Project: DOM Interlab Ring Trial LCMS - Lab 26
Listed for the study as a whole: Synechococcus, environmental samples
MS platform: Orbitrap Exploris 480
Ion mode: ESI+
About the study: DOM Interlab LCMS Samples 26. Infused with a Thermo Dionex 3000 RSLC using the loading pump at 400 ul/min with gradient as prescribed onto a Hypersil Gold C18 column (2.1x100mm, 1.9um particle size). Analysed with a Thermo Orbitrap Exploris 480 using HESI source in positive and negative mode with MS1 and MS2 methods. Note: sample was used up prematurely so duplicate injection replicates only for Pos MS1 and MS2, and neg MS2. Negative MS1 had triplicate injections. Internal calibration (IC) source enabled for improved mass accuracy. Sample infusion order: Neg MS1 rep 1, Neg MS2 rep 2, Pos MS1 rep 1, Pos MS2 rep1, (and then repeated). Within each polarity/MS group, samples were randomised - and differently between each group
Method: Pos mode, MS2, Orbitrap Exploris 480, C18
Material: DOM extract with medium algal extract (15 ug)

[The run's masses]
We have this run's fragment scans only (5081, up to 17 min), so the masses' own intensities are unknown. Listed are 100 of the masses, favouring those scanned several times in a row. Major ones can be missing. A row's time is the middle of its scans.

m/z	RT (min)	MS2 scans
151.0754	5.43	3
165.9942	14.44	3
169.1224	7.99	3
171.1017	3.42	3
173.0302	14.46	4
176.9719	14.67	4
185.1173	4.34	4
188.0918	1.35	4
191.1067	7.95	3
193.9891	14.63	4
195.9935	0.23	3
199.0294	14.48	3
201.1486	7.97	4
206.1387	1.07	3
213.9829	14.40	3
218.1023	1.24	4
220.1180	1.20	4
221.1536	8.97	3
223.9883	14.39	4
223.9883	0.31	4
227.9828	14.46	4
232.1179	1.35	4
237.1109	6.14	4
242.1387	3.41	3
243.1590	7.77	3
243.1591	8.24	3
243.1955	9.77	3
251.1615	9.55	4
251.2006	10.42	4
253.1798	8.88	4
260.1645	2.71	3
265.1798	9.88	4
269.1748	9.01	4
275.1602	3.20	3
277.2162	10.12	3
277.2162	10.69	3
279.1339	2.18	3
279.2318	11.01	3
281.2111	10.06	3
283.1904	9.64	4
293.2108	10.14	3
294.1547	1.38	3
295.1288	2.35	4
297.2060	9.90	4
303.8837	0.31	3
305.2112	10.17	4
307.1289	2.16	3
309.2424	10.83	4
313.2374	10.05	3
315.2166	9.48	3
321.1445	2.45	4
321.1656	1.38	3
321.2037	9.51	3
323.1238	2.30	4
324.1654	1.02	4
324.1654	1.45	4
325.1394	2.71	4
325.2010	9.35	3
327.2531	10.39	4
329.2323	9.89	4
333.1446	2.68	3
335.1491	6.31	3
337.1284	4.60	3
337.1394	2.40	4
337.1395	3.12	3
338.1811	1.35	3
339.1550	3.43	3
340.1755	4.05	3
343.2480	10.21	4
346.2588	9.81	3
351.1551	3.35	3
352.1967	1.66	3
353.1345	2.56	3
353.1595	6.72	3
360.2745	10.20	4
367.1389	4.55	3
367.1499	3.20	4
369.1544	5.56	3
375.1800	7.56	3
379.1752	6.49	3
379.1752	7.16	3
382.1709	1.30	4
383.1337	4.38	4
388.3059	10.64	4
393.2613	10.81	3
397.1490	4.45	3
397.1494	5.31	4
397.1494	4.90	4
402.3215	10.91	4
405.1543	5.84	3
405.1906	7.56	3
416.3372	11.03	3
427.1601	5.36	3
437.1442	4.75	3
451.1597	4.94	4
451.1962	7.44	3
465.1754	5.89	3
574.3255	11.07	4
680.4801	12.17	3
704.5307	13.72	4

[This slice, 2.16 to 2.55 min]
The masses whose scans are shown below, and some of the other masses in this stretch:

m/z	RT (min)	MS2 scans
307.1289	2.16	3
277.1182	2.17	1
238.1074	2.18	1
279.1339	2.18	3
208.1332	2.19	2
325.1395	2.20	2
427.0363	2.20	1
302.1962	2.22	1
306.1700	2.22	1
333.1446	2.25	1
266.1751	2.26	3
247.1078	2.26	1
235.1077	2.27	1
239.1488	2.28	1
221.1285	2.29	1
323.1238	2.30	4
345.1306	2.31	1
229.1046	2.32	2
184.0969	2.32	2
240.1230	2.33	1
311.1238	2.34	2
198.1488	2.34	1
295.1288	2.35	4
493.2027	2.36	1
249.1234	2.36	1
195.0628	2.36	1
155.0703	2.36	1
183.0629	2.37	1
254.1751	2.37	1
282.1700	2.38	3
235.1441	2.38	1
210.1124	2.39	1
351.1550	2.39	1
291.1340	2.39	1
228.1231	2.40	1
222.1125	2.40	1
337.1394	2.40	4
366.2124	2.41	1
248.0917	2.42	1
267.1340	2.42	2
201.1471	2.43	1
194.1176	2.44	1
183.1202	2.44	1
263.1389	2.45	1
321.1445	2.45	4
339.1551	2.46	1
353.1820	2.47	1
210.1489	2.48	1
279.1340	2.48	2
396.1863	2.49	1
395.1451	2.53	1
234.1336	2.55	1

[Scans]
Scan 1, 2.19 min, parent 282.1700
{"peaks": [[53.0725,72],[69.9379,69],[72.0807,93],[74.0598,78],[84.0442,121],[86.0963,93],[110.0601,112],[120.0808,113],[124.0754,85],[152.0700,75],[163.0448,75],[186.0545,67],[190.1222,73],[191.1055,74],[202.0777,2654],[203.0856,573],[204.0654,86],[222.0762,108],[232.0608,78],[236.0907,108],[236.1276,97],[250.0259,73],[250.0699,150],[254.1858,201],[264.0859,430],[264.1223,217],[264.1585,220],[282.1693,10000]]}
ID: Tentative composition C15H24NO4+. The call may need more than this one scan.

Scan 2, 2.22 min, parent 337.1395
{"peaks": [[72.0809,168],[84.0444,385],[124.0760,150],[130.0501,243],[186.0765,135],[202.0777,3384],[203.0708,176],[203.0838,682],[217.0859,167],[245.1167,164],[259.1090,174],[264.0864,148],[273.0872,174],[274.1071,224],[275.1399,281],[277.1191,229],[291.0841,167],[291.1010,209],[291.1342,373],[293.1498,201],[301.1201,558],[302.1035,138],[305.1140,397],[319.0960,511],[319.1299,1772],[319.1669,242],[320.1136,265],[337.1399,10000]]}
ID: Tentative composition C16H21N2O6+. This scan alone may not settle the call.

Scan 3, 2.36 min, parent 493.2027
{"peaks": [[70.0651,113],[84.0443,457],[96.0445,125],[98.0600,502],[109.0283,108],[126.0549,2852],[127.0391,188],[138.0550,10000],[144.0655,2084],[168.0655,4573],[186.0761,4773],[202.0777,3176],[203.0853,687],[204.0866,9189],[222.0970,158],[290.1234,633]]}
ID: Likely formula C20H32N2O12 ([M+H]+, ion C20H33N2O12+). Likely class: Organooxygen compounds.
Peak formulas, by exact mass: 290.1234 = C12H20NO7+; 204.0866 = C8H14NO5+; 186.0761 = C8H12NO4+; 168.0655 = C8H10NO3+; 144.0655 = C6H10NO3+; 138.0550 = C7H8NO2+; 126.0549 = C6H8NO2+; 98.0600 = C5H8NO+; 84.0443 = C4H6NO+

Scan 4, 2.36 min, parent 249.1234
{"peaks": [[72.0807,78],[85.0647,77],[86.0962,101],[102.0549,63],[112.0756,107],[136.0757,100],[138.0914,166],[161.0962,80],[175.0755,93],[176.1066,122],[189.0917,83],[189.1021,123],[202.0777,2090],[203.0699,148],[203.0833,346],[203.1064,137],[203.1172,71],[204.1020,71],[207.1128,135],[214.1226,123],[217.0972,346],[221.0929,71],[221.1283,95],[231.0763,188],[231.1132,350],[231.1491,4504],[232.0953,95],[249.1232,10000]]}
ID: Tentative composition C13H17N2O3+. Another ion of the same compound would help confirm this.

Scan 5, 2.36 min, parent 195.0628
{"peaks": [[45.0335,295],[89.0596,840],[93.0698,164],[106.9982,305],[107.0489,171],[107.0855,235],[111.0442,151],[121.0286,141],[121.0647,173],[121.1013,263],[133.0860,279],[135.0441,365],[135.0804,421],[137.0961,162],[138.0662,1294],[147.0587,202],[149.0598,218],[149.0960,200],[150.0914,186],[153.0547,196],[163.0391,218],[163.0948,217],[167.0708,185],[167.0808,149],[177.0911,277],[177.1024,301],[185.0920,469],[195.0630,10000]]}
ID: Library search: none. No formula scored well. Neutral losses: CH4S to 147.0587. Low-mass fragments fit 153.0547 C8H9O3+, 138.0662 C6H8N3O+, 111.0442 C6H7O2+, 93.0698 C7H9+, 89.0596 C4H9O2+, 45.0335 C2H5O+.

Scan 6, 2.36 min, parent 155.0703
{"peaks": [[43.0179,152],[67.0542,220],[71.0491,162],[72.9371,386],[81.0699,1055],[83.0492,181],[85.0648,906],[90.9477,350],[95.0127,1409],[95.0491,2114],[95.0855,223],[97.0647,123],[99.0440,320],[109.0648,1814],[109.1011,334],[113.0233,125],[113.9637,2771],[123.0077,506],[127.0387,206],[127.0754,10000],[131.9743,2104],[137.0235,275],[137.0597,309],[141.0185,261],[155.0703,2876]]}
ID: The ion is C8H11O3+.
Peak formulas, by exact mass: 155.0703 = C8H11O3+ precursor; 127.0754 = C7H11O2+ (CO lost); 109.0648 = C7H9O+ (CH2O2 lost); 95.0491 = C6H7O+ (C2H4O2 lost); 95.0127 = C5H3O2+ (C3H8O lost); 85.0648 = C5H9O+ (C3H2O2 lost); 81.0699 = C6H9+ (C2H2O3 lost)

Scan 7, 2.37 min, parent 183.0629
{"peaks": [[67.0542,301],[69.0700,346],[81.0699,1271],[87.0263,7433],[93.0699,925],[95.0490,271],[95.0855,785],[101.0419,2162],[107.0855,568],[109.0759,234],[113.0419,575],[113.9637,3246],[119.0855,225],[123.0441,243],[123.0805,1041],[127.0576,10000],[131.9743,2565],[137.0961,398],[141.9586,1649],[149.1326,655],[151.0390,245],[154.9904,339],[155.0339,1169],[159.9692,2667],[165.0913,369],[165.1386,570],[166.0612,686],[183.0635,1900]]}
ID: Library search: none. No formula scored well. Low-mass fragments fit 81.0699 C6H9+.

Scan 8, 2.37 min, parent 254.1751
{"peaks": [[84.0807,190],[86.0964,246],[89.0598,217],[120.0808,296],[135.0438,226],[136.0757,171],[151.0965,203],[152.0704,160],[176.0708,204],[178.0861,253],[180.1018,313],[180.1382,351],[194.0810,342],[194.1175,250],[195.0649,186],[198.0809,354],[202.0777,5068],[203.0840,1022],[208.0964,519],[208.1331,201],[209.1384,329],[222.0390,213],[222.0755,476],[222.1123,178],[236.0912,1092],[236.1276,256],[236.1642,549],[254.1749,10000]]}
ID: Tentative composition C14H24NO3+.

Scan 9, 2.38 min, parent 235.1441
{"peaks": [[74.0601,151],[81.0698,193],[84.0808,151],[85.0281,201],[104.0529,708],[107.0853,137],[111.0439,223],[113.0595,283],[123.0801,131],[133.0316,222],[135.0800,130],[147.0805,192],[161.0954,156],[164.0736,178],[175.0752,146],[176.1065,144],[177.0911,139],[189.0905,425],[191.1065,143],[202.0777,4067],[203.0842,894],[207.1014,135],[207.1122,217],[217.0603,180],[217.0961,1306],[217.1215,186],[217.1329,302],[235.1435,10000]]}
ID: The ion is C13H19N2O2+. Another ion of the same compound would help confirm this.

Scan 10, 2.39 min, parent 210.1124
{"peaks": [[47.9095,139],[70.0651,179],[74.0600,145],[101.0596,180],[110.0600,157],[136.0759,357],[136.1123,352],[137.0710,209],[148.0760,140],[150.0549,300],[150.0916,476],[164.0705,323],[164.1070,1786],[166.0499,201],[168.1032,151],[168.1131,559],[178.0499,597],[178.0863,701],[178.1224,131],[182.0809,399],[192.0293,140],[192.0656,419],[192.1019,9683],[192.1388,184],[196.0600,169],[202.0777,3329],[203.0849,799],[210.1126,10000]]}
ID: Likely formula C11H15NO3 ([M+H]+, ion C11H16NO3+).
Peak formulas, by exact mass: 210.1126 = C11H16NO3+ precursor; 192.1019 = C11H14NO2+ (H2O lost); 182.0809 = C9H12NO3+ (C2H4 lost); 178.0863 = C10H12NO2+ (CH4O lost); 164.1070 = C10H14NO+ (CH2O2 lost); 150.0916 = C9H12NO+ (C2H4O2 lost)

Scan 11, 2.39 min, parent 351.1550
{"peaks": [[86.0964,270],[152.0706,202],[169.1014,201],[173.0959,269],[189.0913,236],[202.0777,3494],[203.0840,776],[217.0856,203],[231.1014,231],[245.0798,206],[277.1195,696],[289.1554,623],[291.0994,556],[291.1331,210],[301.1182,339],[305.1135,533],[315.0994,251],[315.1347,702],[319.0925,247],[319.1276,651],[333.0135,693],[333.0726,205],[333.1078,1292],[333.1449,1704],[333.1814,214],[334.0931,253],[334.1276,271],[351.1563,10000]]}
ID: Likely formula C17H22N2O6 ([M+H]+, ion C17H23N2O6+). This scan alone may not settle the call.
Peak formulas, by exact mass: 351.1563 = C17H23N2O6+ precursor; 334.1276 = C17H20NO6+ (NH3 lost); 333.1449 = C17H21N2O5+ (H2O lost); 315.1347 = C17H19N2O4+ (2 H2O lost); 305.1135 = C15H17N2O5+ (C2H6O lost); 301.1182 = C16H17N2O4+; 291.1331 = C15H19N2O4+ (C2H4O2 lost); 289.1554 = C16H21N2O3+ (CH2O3 lost); 231.1014 = C14H15O3+ (C3H8N2O3 lost); 217.0856 = C13H13O3+ (C4H10N2O3 lost); 189.0913 = C12H13O2+ (C5H10N2O4 lost); 173.0959 = C12H13O+ (C5H10N2O5 lost); 169.1014 = C13H13+ (C4H10N2O6 lost); 152.0706 = C8H10NO2+ (C9H13NO4 lost); 86.0964 = C5H12N+

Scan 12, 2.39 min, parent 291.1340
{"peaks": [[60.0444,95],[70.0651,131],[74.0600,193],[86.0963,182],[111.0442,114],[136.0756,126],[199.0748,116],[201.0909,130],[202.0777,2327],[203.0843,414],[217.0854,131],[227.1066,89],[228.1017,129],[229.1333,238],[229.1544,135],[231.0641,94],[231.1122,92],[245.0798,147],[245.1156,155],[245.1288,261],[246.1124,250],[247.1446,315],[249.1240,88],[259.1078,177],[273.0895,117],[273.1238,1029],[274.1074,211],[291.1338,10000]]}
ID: Tentative composition C15H19N2O4+. The call may need more than this one scan.

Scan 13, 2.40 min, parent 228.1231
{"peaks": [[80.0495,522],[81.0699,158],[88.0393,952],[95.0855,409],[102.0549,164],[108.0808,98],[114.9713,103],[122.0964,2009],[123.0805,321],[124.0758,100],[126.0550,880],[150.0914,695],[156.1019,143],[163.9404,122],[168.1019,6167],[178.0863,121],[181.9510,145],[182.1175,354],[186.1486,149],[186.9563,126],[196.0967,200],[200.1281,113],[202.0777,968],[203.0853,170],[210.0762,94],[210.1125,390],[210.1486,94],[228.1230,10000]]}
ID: Likely formula C11H17NO4 ([M+H]+, ion C11H18NO4+). Likely class: Carboxylic acids and derivatives.
Peak formulas, by exact mass: 228.1230 = C11H18NO4+ precursor; 210.1125 = C11H16NO3+ (H2O lost); 182.1175 = C10H16NO2+ (CH2O2 lost); 168.1019 = C9H14NO2+ (C2H4O2 lost); 150.0914 = C9H12NO+ (C2H6O3 lost); 126.0550 = C6H8NO2+ (C5H10O2 lost); 123.0805 = C8H11O+ (C3H7NO3 lost); 122.0964 = C8H12N+ (C3H6O4 lost); 95.0855 = C7H11+ (C4H7NO4 lost); 88.0393 = C3H6NO2+ (C8H12O2 lost); 80.0495 = C5H6N+ (C6H12O4 lost)

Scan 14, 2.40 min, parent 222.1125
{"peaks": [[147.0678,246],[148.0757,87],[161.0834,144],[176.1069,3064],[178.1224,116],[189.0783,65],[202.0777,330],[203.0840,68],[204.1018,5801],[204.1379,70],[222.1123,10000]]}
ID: The ion is C12H16NO3+.
Peak formulas, by exact mass: 222.1123 = C12H16NO3+ precursor; 204.1018 = C12H14NO2+ (H2O lost); 176.1069 = C11H14NO+ (CH2O2 lost)

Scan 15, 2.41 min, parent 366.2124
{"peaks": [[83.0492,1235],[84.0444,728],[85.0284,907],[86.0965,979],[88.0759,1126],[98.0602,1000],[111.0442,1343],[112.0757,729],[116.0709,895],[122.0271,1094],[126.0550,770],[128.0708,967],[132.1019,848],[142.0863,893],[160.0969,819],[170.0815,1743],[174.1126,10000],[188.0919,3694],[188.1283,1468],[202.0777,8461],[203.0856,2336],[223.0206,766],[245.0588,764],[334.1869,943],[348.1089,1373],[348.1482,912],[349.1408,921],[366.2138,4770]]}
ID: Likely formula C16H31NO8 ([M+H]+, ion C16H32NO8+).
Peak formulas, by exact mass: 366.2138 = C16H32NO8+ precursor; 334.1869 = C15H28NO7+ (CH4O lost); 188.1283 = C9H18NO3+ (C7H14O5 lost); 188.0919 = C8H14NO4+ (C8H18O4 lost); 174.1126 = C8H16NO3+ (C8H16O5 lost); 170.0815 = C8H12NO3+; 160.0969 = C7H14NO3+; 142.0863 = C7H12NO2+; 132.1019 = C6H14NO2+; 128.0708 = C6H10NO2+; 126.0550 = C6H8NO2+; 116.0709 = C5H10NO2+; 112.0757 = C6H10NO+; 111.0442 = C6H7O2+; 98.0602 = C5H8NO+; 88.0759 = C4H10NO+; 86.0965 = C5H12N+; 85.0284 = C4H5O2+; 84.0444 = C4H6NO+; 83.0492 = C5H7O+

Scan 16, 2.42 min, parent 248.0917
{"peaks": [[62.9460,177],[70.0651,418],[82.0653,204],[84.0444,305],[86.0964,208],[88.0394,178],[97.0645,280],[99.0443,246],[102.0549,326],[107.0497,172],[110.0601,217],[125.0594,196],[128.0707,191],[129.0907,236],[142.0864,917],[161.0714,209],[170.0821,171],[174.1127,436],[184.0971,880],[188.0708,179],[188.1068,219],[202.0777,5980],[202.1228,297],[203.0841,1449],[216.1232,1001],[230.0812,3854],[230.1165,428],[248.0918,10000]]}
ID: The ion is C13H14NO4+. Possibly formed in the source.

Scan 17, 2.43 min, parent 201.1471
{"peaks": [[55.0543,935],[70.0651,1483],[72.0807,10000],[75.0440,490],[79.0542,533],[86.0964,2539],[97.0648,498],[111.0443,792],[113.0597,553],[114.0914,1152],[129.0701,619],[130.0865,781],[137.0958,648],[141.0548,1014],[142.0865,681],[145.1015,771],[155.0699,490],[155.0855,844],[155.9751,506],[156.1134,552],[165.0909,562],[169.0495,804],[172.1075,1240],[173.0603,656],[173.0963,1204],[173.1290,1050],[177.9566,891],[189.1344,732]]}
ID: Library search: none. No formula scored well. Low-mass fragments fit 172.1075 C7H14N3O2+, 156.1134 C7H14N3O+, 142.0865 C7H12NO2+, 130.0865 C6H12NO2+, 113.0597 C6H9O2+, 55.0543 C4H7+.

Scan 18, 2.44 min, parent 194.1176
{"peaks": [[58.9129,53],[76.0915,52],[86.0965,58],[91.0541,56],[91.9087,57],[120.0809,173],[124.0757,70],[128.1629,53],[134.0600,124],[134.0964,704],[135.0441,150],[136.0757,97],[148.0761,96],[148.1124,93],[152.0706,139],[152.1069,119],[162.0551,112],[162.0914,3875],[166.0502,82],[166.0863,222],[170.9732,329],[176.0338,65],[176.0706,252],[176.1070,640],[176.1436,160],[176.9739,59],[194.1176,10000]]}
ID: Likely formula C11H15NO2 ([M+H]+, ion C11H16NO2+).
Peak formulas, by exact mass: 194.1176 = C11H16NO2+ precursor; 176.1070 = C11H14NO+ (H2O lost); 166.0863 = C9H12NO2+ (C2H4 lost); 162.0914 = C10H12NO+ (CH4O lost); 134.0964 = C9H12N+ (C2H4O2 lost); 120.0809 = C8H10N+ (C3H6O2 lost)

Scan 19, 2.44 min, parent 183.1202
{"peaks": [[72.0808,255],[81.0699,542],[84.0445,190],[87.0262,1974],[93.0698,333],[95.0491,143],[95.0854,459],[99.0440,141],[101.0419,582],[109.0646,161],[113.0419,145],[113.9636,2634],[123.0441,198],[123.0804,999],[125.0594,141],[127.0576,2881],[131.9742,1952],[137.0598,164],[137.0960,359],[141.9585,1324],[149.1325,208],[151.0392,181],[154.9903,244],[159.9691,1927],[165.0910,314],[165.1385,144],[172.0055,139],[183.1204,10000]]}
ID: Tentative composition C11H19S+.

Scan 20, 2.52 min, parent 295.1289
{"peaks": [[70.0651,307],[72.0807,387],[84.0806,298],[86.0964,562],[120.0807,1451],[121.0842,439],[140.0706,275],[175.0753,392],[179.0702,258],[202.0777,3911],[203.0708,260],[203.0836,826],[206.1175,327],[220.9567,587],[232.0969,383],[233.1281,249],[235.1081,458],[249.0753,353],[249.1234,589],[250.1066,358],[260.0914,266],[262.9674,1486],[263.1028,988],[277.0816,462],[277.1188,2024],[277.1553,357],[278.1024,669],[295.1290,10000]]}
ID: Tentative composition C14H19N2O5+. This scan alone may not settle the call.

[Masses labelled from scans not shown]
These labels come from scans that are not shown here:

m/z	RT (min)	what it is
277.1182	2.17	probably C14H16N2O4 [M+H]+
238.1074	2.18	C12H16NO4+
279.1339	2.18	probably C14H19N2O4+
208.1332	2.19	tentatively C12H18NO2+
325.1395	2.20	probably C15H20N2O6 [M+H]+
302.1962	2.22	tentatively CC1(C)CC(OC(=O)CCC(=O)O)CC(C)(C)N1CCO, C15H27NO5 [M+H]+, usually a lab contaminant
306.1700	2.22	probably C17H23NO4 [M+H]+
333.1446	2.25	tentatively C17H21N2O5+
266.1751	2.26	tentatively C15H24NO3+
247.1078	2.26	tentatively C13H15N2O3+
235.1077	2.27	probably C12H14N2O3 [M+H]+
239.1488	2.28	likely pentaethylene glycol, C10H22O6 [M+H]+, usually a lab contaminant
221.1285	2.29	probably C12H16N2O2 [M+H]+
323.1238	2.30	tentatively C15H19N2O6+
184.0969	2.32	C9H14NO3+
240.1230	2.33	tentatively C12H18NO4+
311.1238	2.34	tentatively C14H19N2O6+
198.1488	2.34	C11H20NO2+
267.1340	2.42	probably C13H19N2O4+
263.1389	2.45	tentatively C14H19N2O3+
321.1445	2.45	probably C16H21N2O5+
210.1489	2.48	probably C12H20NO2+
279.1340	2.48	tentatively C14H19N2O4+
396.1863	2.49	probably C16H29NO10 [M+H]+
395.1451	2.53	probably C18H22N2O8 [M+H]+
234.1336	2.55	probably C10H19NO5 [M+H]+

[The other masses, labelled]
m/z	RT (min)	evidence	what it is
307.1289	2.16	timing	probably [M+H-H2O]+ of the molecule that gives 325.1395 (C15H20N2O6)
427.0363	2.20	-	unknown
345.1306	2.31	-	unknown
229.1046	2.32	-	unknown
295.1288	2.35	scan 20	tentatively C14H19N2O5+
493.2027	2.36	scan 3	probably C20H32N2O12 [M+H]+
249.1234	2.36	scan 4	tentatively C13H17N2O3+
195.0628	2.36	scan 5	unknown
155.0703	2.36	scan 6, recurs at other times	C8H11O3+ (perhaps background, or a peak's tail)
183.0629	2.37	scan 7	unknown
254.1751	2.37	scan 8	tentatively C14H24NO3+
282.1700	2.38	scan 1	tentatively C15H24NO4+
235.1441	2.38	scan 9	probably C13H19N2O2+
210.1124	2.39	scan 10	probably C11H15NO3 [M+H]+
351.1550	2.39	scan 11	probably C17H22N2O6 [M+H]+
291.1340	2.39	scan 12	tentatively C15H19N2O4+
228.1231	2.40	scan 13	probably C11H17NO4 [M+H]+
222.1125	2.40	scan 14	C12H16NO3+
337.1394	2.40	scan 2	tentatively C16H21N2O6+
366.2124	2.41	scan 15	probably C16H31NO8 [M+H]+
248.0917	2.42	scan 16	probably C13H14NO4+
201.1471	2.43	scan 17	unknown
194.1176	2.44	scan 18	probably C11H15NO2 [M+H]+
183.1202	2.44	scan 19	tentatively C11H19S+
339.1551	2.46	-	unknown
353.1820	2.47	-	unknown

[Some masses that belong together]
- At 2.20 min, 2 masses probably come from one molecule, C15H20N2O6: 325.1395 [M+H]+ and 307.1289 [M+H-H2O]+.